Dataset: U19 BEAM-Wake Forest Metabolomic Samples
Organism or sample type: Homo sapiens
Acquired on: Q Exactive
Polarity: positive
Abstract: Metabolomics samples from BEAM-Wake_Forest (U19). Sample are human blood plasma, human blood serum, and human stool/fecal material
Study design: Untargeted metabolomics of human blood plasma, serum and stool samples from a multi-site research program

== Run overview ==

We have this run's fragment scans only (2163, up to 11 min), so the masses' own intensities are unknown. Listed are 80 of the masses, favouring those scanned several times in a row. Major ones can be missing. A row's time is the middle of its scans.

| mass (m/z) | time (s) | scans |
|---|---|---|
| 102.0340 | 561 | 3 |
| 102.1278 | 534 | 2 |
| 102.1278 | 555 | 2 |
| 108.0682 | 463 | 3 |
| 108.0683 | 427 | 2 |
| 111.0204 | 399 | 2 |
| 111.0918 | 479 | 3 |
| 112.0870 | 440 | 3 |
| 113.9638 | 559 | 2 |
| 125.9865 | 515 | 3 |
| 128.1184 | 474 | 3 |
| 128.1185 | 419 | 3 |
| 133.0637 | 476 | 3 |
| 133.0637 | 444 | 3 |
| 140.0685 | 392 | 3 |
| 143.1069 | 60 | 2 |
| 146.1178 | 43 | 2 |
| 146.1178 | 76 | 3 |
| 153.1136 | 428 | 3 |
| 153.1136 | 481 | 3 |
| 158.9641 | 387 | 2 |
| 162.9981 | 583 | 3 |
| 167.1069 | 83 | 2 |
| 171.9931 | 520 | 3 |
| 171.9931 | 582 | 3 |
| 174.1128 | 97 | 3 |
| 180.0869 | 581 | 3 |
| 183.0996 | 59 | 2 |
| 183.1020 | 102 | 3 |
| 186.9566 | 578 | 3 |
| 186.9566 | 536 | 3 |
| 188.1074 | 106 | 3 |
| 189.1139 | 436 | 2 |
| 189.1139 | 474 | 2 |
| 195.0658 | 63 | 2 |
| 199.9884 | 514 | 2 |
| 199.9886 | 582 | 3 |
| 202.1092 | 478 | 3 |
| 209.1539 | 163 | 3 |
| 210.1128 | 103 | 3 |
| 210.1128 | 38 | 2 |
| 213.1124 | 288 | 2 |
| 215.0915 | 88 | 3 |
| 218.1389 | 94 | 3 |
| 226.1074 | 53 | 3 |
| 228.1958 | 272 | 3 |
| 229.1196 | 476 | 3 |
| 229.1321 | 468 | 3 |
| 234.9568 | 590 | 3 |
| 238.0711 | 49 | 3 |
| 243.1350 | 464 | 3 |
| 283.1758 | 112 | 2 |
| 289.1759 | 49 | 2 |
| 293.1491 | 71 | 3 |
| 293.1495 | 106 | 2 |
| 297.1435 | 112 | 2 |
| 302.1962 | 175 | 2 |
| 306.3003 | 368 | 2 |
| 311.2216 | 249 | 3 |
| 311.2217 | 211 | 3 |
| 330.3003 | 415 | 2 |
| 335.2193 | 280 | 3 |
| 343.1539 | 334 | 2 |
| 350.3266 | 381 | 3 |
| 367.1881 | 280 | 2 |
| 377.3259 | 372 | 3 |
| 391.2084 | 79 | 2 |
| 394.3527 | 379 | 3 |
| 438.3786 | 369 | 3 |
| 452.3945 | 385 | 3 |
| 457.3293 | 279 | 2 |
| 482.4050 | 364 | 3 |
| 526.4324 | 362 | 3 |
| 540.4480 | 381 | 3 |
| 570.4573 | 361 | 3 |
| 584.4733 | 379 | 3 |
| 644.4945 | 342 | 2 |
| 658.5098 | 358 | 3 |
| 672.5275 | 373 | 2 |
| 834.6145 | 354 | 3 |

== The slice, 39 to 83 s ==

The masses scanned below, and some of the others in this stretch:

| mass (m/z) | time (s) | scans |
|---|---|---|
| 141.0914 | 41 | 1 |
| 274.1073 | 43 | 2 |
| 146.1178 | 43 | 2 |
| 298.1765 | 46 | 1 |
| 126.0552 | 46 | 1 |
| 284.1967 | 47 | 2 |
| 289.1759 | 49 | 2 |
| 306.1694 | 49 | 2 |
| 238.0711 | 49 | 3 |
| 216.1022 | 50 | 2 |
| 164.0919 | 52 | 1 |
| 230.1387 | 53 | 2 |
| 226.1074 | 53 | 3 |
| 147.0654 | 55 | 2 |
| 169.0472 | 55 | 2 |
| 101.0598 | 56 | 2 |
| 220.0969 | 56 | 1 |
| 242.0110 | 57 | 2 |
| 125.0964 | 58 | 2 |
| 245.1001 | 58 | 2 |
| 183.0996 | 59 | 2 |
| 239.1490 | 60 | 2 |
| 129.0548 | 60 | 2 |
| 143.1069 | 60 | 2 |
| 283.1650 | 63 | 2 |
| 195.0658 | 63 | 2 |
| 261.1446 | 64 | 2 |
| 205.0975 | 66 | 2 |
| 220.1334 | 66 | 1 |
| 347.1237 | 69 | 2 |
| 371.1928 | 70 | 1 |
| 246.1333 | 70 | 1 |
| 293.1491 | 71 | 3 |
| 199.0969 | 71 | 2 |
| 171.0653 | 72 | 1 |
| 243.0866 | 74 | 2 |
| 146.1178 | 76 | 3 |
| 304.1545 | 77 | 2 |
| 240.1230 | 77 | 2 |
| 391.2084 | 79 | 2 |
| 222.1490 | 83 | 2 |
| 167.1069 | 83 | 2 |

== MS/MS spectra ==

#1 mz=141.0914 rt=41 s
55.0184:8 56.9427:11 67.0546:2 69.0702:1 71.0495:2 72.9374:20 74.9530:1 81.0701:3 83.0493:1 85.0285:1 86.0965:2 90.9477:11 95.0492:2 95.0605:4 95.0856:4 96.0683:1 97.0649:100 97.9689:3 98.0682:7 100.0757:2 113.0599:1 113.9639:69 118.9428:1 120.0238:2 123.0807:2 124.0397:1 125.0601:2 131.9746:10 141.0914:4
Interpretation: Ion formula C8H13O2+; adduct and structure open. Possibly formed in the source.

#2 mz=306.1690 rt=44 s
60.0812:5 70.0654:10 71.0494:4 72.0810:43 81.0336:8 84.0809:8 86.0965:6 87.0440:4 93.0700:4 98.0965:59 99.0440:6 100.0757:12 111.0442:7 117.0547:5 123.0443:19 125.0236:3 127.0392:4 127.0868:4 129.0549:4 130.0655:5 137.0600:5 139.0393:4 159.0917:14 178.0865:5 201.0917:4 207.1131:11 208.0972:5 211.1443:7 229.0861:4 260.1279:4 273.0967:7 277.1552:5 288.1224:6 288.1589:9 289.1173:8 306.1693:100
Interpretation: Best ion formula, uncertain: C17H24NO4+. A better scan would help confirm this. Confidence 0.51.
Peak assignments:
306.1693 = C17H24NO4+ (precursor)
288.1589 = C17H22NO3+ loss of H2O
260.1279 = C15H18NO3+ loss of C2H6O
229.0861 = C14H13O3+
208.0972 = C11H14NO3+ loss of C6H10O
201.0917 = C13H13O2+
178.0865 = C10H12NO2+
139.0393 = C7H7O3+
137.0600 = C8H9O2+
130.0655 = C9H8N+
129.0549 = C6H9O3+
127.0392 = C6H7O3+
125.0236 = C6H5O3+
123.0443 = C7H7O2+
117.0547 = C5H9O3+
111.0442 = C6H7O2+
100.0757 = C5H10NO+
99.0440 = C5H7O2+
98.0965 = C6H12N+
93.0700 = C7H9+
87.0440 = C4H7O2+
86.0965 = C5H12N+
84.0809 = C5H10N+
81.0336 = C5H5O+
72.0810 = C4H10N+
71.0494 = C4H7O+
70.0654 = C4H8N+
60.0812 = C3H10N+

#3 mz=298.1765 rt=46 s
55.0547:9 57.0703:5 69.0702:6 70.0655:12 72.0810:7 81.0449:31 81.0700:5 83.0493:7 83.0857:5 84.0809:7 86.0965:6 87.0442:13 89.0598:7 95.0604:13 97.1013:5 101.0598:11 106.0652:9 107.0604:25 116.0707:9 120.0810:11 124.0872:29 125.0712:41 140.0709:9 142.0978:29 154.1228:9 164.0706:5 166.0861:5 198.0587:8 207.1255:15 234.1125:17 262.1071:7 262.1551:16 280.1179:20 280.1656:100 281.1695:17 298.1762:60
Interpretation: Ion C14H24N3O4+, likely [M+H]+ of C14H23N3O4; structure open. Confidence 0.89. Likely class: Fatty Acyls.
Peak assignments:
298.1762 = C14H24N3O4+ (precursor)
280.1656 = C14H22N3O3+ loss of H2O
262.1551 = C14H20N3O2+ loss of 2 H2O
234.1125 = C13H16NO3+
207.1255 = C12H17NO2+•
166.0861 = C9H12NO2+
164.0706 = C9H10NO2+
154.1228 = C9H16NO+
142.0978 = C6H12N3O+
140.0709 = C7H10NO2+
125.0712 = C6H9N2O+
124.0872 = C6H10N3+
120.0810 = C8H10N+
116.0707 = C5H10NO2+
107.0604 = C6H7N2+
106.0652 = C7H8N+
101.0598 = C5H9O2+
97.1013 = C7H13+
95.0604 = C5H7N2+
87.0442 = C4H7O2+
86.0965 = C5H12N+
84.0809 = C5H10N+
83.0857 = C6H11+
81.0700 = C6H9+
81.0449 = C4H5N2+
72.0810 = C4H10N+
70.0655 = C4H8N+
69.0702 = C5H9+
57.0703 = C4H9+
55.0547 = C4H7+
Candidates for C14H23N3O4 [M+H]+, with the chance of each:
O=C(O)CCCCCCC(=O)NC(CO)Cc1cnc[nH]1 (in silico) (0.20)
none of these (0.80)

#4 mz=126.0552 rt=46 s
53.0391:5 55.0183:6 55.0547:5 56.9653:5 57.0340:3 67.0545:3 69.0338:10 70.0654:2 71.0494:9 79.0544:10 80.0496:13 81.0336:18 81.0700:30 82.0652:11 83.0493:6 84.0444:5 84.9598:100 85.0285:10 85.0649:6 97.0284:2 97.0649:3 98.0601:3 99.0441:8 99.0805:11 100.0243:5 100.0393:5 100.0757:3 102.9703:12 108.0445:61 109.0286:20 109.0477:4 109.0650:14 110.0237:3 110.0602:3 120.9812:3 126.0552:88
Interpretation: Ion C6H8NO2+, likely [M+H]+ of C6H7NO2; structure open.

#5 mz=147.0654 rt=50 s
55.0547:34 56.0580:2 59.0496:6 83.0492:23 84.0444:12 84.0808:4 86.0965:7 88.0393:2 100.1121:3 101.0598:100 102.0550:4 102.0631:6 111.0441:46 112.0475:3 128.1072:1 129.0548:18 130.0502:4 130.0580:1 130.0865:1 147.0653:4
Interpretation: Putatively adipic acid (C6H10O4, [M+H]+): O=C(O)CCCCC(=O)O.
Peak assignments:
147.0653 = C6H11O4+ (precursor)
129.0548 = C6H9O3+ loss of H2O
111.0441 = C6H7O2+ loss of 2 H2O
101.0598 = C5H9O2+ loss of CH2O2
83.0492 = C5H7O+ loss of CH2O2 + H2O
59.0496 = C3H7O+ loss of C3H4O3
55.0547 = C4H7+ loss of C2H4O4

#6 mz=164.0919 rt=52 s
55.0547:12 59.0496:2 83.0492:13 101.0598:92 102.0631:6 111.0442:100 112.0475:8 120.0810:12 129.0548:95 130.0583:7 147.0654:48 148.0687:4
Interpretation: Elutes with scan 5, and together they fit one molecule, C6H10O4, as [M+H]+ there and [M+NH4]+ here. So this ion is probably C6H14NO4+.
Peak assignments:
147.0654 = C6H11O4+ loss of NH3
129.0548 = C6H9O3+ loss of H2O + NH3
111.0442 = C6H7O2+ loss of 2 H2O + NH3
101.0598 = C5H9O2+ loss of CH5NO2
83.0492 = C5H7O+
55.0547 = C4H7+

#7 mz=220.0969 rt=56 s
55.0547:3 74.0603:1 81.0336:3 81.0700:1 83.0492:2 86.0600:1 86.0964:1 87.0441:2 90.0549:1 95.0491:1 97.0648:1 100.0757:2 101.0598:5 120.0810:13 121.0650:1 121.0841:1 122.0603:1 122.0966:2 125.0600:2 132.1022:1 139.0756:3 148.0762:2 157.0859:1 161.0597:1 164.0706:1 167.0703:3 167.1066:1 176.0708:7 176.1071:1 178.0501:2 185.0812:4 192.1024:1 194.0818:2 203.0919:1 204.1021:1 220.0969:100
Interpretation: Ion formula C12H14NO3+; adduct and structure open. Confidence 1.00.
Peak assignments:
220.0969 = C12H14NO3+ (precursor)
194.0818 = C10H12NO3+ loss of C2H2
192.1024 = C11H14NO2+ loss of CO
178.0501 = C9H8NO3+ loss of C3H6
176.1071 = C11H14NO+ loss of CO2
176.0708 = C10H10NO2+ loss of C2H4O
167.0703 = C9H11O3+ loss of C3H3N
164.0706 = C9H10NO2+ loss of C3H4O
161.0597 = C10H9O2+ loss of C2H5NO
148.0762 = C9H10NO+ loss of C3H4O2
139.0756 = C8H11O2+ loss of C4H3NO
125.0600 = C7H9O2+ loss of C5H5NO
122.0966 = C8H12N+ loss of C4H2O3
122.0603 = C7H8NO+ loss of C5H6O2
121.0650 = C8H9O+ loss of C4H5NO2
120.0810 = C8H10N+
101.0598 = C5H9O2+
100.0757 = C5H10NO+
97.0648 = C6H9O+
95.0491 = C6H7O+
90.0549 = C3H8NO2+
87.0441 = C4H7O2+
86.0600 = C4H8NO+
83.0492 = C5H7O+
81.0700 = C6H9+
81.0336 = C5H5O+
74.0603 = C3H8NO+
55.0547 = C4H7+

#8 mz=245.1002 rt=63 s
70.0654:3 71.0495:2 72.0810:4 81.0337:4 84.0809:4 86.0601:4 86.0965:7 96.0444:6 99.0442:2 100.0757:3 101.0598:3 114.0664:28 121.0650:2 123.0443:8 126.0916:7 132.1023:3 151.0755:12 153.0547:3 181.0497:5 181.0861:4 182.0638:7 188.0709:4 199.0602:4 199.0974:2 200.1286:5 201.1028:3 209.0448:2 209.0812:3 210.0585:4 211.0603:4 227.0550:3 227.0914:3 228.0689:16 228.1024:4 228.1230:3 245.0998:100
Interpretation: Low-mass fragments fit 153.0547 C8H9O3+, 126.0916 C7H12NO+, 121.0650 C8H9O+, 114.0664 C4H8N3O+, 101.0598 C5H9O2+, 100.0757 C5H10NO+, 99.0442 C5H7O2+, 96.0444 C5H6NO+, 86.0965 C5H12N+, 86.0601 C4H8NO+, 84.0809 C5H10N+, 81.0337 C5H5O+, 72.0810 C4H10N+, 71.0495 C4H7O+, 70.0654 C4H8N+. Often a marker: 86.0965 (leucine or isoleucine immonium); isomers are possible. Formula: undetermined. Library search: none.

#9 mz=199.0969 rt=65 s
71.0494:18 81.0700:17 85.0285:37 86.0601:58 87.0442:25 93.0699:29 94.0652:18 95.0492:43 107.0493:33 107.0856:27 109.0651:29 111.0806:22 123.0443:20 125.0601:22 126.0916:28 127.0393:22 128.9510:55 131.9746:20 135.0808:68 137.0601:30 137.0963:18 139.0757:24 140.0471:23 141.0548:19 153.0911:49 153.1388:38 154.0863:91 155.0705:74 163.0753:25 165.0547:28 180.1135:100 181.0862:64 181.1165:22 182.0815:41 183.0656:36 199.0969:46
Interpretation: Ion C10H15O4+, likely [M+H]+ of C10H14O4; structure open. Confidence 0.75.
Peak assignments:
199.0969 = C10H15O4+ (precursor)
183.0656 = C9H11O4+ loss of CH4
181.0862 = C10H13O3+ loss of H2O
165.0547 = C9H9O3+
163.0753 = C10H11O2+ loss of 2 H2O
155.0705 = C8H11O3+ loss of C2H4O
153.0911 = C9H13O2+ loss of CH2O2
141.0548 = C7H9O3+ loss of C3H6O
140.0471 = C7H8O3+•
139.0757 = C8H11O2+ loss of C2H4O2
137.0963 = C9H13O+ loss of CH2O3
137.0601 = C8H9O2+ loss of C2H6O2
135.0808 = C9H11O+ loss of CH2O2 + H2O
127.0393 = C6H7O3+ loss of C4H8O
125.0601 = C7H9O2+ loss of C3H6O2
123.0443 = C7H7O2+ loss of C3H8O2
111.0806 = C7H11O+ loss of C3H4O3
109.0651 = C7H9O+ loss of C3H6O3
107.0856 = C8H11+ loss of C2H4O4
107.0493 = C7H7O+ loss of C3H8O3
95.0492 = C6H7O+
93.0699 = C7H9+
87.0442 = C4H7O2+
85.0285 = C4H5O2+
81.0700 = C6H9+
71.0494 = C4H7O+

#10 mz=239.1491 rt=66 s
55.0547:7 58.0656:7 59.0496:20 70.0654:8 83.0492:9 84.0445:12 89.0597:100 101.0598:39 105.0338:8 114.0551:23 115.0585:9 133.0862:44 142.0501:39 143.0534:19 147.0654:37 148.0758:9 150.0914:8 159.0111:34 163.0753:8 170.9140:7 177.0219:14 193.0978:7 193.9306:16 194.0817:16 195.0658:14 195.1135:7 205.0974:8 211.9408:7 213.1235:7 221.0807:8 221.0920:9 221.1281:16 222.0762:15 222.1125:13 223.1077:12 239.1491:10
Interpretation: Ion C10H23O6+, likely [M+H]+ of C10H22O6; structure open. Some main peaks are unassigned, so the spectrum may be mixed.

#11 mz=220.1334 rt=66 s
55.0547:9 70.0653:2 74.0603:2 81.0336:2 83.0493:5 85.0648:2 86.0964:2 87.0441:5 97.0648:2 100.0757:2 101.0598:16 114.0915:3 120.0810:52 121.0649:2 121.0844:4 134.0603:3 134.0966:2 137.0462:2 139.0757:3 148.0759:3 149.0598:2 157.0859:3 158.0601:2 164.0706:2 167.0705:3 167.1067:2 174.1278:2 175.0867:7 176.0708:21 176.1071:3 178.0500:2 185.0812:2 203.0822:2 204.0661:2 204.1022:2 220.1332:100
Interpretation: Ion formula C13H18NO2+; adduct and structure open. Confidence 0.93.
Peak assignments:
220.1332 = C13H18NO2+ (precursor)
204.1022 = C12H14NO2+ loss of CH4
176.1071 = C11H14NO+ loss of C2H4O
176.0708 = C10H10NO2+ loss of C3H8
167.1067 = C10H15O2+ loss of C3H3N
164.0706 = C9H10NO2+ loss of C4H8
158.0601 = C10H8NO+
148.0759 = C9H10NO+ loss of C4H8O
139.0757 = C8H11O2+ loss of C5H7N
134.0966 = C9H12N+ loss of C4H6O2
134.0603 = C8H8NO+ loss of C5H10O
120.0810 = C8H10N+
114.0915 = C6H12NO+
101.0598 = C5H9O2+
97.0648 = C6H9O+
87.0441 = C4H7O2+
83.0493 = C5H7O+
81.0336 = C5H5O+
55.0547 = C4H7+

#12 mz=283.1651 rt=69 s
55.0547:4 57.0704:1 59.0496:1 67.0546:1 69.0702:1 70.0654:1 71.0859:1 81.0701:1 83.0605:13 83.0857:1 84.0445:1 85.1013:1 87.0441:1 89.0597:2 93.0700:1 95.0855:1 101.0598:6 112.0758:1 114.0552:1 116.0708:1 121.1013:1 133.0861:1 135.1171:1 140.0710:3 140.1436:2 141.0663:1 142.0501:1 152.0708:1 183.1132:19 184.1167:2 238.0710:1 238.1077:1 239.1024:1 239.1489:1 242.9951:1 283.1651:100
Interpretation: Best ion formula, uncertain: C14H23N2O4+. Another ion of the same compound would help confirm this. Confidence 0.56.
Peak assignments:
283.1651 = C14H23N2O4+ (precursor)
239.1024 = C11H15N2O4+ loss of C3H8
238.1077 = C12H16NO4+ loss of C2H7N
183.1132 = C9H15N2O2+
142.0501 = C6H8NO3+
140.1436 = C9H18N+
140.0710 = C7H10NO2+
101.0598 = C5H9O2+
83.0605 = C4H7N2+
70.0654 = C4H8N+
69.0702 = C5H9+
59.0496 = C3H7O+
57.0704 = C4H9+
55.0547 = C4H7+

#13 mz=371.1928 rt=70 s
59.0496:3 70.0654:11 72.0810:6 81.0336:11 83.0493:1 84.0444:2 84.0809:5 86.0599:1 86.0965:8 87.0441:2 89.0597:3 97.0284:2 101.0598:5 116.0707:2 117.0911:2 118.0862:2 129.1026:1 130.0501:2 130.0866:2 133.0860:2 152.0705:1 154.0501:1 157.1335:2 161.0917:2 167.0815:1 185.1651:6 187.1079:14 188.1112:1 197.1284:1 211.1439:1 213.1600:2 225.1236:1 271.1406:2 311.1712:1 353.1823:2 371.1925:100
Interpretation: Best ion formula, uncertain: C16H27N4O6+. Confidence 0.60.
Peak assignments:
371.1925 = C16H27N4O6+ (precursor)
353.1823 = C16H25N4O5+ loss of H2O
311.1712 = C14H23N4O4+ loss of C2H4O2
271.1406 = C11H19N4O4+
225.1236 = C11H17N2O3+
213.1600 = C11H21N2O2+
211.1439 = C11H19N2O2+
197.1284 = C10H17N2O2+
187.1079 = C8H15N2O3+
185.1651 = C10H21N2O+
167.0815 = C8H11N2O2+
161.0917 = C6H13N2O3+
157.1335 = C8H17N2O+
154.0501 = C7H8NO3+
152.0705 = C8H10NO2+
133.0860 = C6H13O3+
130.0866 = C6H12NO2+
130.0501 = C5H8NO3+
129.1026 = C6H13N2O+
118.0862 = C5H12NO2+
117.0911 = C6H13O2+
116.0707 = C5H10NO2+
101.0598 = C5H9O2+
97.0284 = C5H5O2+
89.0597 = C4H9O2+
87.0441 = C4H7O2+
86.0965 = C5H12N+
86.0599 = C4H8NO+
84.0809 = C5H10N+
84.0444 = C4H6NO+
83.0493 = C5H7O+
81.0336 = C5H5O+
72.0810 = C4H10N+
70.0654 = C4H8N+
59.0496 = C3H7O+

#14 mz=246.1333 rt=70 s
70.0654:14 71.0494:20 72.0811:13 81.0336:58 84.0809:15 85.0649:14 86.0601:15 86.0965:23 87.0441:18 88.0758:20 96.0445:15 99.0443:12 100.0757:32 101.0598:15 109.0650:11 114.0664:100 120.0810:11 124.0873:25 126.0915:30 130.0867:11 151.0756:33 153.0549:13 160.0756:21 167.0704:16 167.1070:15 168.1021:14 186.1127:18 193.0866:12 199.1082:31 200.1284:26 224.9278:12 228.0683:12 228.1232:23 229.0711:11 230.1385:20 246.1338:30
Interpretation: Best ion formula, uncertain: C11H20NO5+. Confidence 0.81.
Peak assignments:
246.1338 = C11H20NO5+ (precursor)
228.1232 = C11H18NO4+ loss of H2O
200.1284 = C10H18NO3+ loss of CH2O2
193.0866 = C11H13O3+ loss of 2 H2O + NH3
186.1127 = C9H16NO3+ loss of C2H4O2
168.1021 = C9H14NO2+ loss of C2H6O3
167.1070 = C10H15O2+ loss of CH5NO3
167.0704 = C9H11O3+
160.0756 = C10H10NO+
153.0549 = C8H9O3+
151.0756 = C9H11O2+
130.0867 = C6H12NO2+
126.0915 = C7H12NO+
120.0810 = C8H10N+
109.0650 = C7H9O+
101.0598 = C5H9O2+
100.0757 = C5H10NO+
99.0443 = C5H7O2+
96.0445 = C5H6NO+
88.0758 = C4H10NO+
87.0441 = C4H7O2+
86.0965 = C5H12N+
86.0601 = C4H8NO+
85.0649 = C5H9O+
84.0809 = C5H10N+
81.0336 = C5H5O+
72.0811 = C4H10N+
71.0494 = C4H7O+
70.0654 = C4H8N+

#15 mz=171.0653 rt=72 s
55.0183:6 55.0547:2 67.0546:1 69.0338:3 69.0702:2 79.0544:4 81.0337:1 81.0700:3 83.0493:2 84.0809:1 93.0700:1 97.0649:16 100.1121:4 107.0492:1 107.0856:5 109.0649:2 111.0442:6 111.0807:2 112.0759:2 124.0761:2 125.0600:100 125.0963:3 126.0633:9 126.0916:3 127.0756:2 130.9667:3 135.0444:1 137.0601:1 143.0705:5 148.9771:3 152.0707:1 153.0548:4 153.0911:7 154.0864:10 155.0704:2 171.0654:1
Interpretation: Ion C8H11O4+, likely [M+H]+ of C8H10O4; structure open. Confidence 0.92.
Peak assignments:
171.0654 = C8H11O4+ (precursor)
153.0548 = C8H9O3+ loss of H2O
143.0705 = C7H11O3+ loss of CO
125.0600 = C7H9O2+ loss of CH2O2
111.0442 = C6H7O2+ loss of C2H4O2
97.0649 = C6H9O+ loss of C2H2O3
55.0183 = C3H3O+

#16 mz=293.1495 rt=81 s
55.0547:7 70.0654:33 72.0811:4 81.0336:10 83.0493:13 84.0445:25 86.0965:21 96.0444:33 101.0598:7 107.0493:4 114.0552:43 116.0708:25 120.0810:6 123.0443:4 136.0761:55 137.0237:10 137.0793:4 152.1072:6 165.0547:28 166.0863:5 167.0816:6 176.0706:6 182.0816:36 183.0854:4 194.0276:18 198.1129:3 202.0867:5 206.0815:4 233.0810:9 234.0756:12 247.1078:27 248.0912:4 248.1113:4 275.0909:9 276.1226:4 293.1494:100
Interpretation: Best ion formula, uncertain: C15H21N2O4+. A better scan would help confirm this. Confidence 0.82.
Peak assignments:
293.1494 = C15H21N2O4+ (precursor)
276.1226 = C15H18NO4+ loss of NH3
248.0912 = C13H14NO4+ loss of C2H7N
247.1078 = C13H15N2O3+ loss of C2H6O
234.0756 = C12H12NO4+ loss of C3H9N
233.0810 = C13H13O4+ loss of C2H8N2
206.0815 = C11H12NO3+ loss of C4H9NO
202.0867 = C12H12NO2+ loss of C3H9NO2
198.1129 = C10H16NO3+ loss of C5H5NO
182.0816 = C9H12NO3+
176.0706 = C10H10NO2+
167.0816 = C8H11N2O2+
166.0863 = C9H12NO2+
165.0547 = C9H9O3+
152.1072 = C9H14NO+
137.0237 = C7H5O3+
136.0761 = C8H10NO+
123.0443 = C7H7O2+
120.0810 = C8H10N+
116.0708 = C5H10NO2+
114.0552 = C5H8NO2+
107.0493 = C7H7O+
101.0598 = C5H9O2+
96.0444 = C5H6NO+
86.0965 = C5H12N+
84.0445 = C4H6NO+
83.0493 = C5H7O+
81.0336 = C5H5O+
72.0811 = C4H10N+
70.0654 = C4H8N+
55.0547 = C4H7+

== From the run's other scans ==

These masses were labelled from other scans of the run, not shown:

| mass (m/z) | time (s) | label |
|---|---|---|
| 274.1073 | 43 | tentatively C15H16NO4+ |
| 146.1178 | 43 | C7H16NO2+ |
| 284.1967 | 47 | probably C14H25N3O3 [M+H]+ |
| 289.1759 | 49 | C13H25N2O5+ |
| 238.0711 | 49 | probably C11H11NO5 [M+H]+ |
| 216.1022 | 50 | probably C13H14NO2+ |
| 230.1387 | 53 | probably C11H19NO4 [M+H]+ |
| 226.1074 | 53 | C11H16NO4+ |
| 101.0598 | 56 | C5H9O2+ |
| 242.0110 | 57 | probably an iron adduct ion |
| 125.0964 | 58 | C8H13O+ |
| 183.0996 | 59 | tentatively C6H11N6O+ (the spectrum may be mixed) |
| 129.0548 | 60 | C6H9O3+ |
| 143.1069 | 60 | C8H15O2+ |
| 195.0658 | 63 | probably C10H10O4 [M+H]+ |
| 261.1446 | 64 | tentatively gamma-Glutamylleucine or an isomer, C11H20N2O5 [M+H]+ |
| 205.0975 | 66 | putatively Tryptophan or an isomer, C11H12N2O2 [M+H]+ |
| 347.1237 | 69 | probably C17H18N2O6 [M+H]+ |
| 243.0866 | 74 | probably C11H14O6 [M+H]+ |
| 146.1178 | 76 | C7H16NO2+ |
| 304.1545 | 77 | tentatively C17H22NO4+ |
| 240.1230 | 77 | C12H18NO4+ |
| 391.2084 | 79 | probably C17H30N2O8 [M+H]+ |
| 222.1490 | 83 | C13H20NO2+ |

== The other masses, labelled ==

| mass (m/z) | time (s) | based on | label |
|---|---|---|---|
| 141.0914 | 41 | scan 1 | probably C8H13O2+ |
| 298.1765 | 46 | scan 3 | probably C14H23N3O4 [M+H]+ |
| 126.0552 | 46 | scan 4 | probably C6H7NO2 [M+H]+ |
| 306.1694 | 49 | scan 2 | tentatively C17H24NO4+ |
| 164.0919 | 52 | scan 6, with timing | probably [M+NH4]+ of the molecule that gives 147.0654 (putatively adipic acid) |
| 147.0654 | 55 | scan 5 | putatively adipic acid, C6H10O4 [M+H]+ |
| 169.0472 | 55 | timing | probably [M+Na]+ of the molecule that gives 147.0654 (putatively adipic acid) |
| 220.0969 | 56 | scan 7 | C12H14NO3+ |
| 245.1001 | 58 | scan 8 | not assigned |
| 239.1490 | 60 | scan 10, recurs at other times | probably C10H22O6 [M+H]+ (the spectrum may be mixed) (perhaps background, or a peak's tail) |
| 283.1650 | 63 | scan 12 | tentatively C14H23N2O4+ |
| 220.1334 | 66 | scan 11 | C13H18NO2+ |
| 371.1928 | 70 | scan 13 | tentatively C16H27N4O6+ |
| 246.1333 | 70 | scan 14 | tentatively C11H20NO5+ |
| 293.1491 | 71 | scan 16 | tentatively C15H21N2O4+ |
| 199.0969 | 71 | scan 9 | probably C10H14O4 [M+H]+ |
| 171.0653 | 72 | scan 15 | probably C8H10O4 [M+H]+ |
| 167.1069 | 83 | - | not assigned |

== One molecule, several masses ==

- At 55 s, 3 masses probably come from one molecule, putatively adipic acid (C6H10O4): 147.0654 [M+H]+, 169.0472 [M+Na]+ and 164.0919 [M+NH4]+.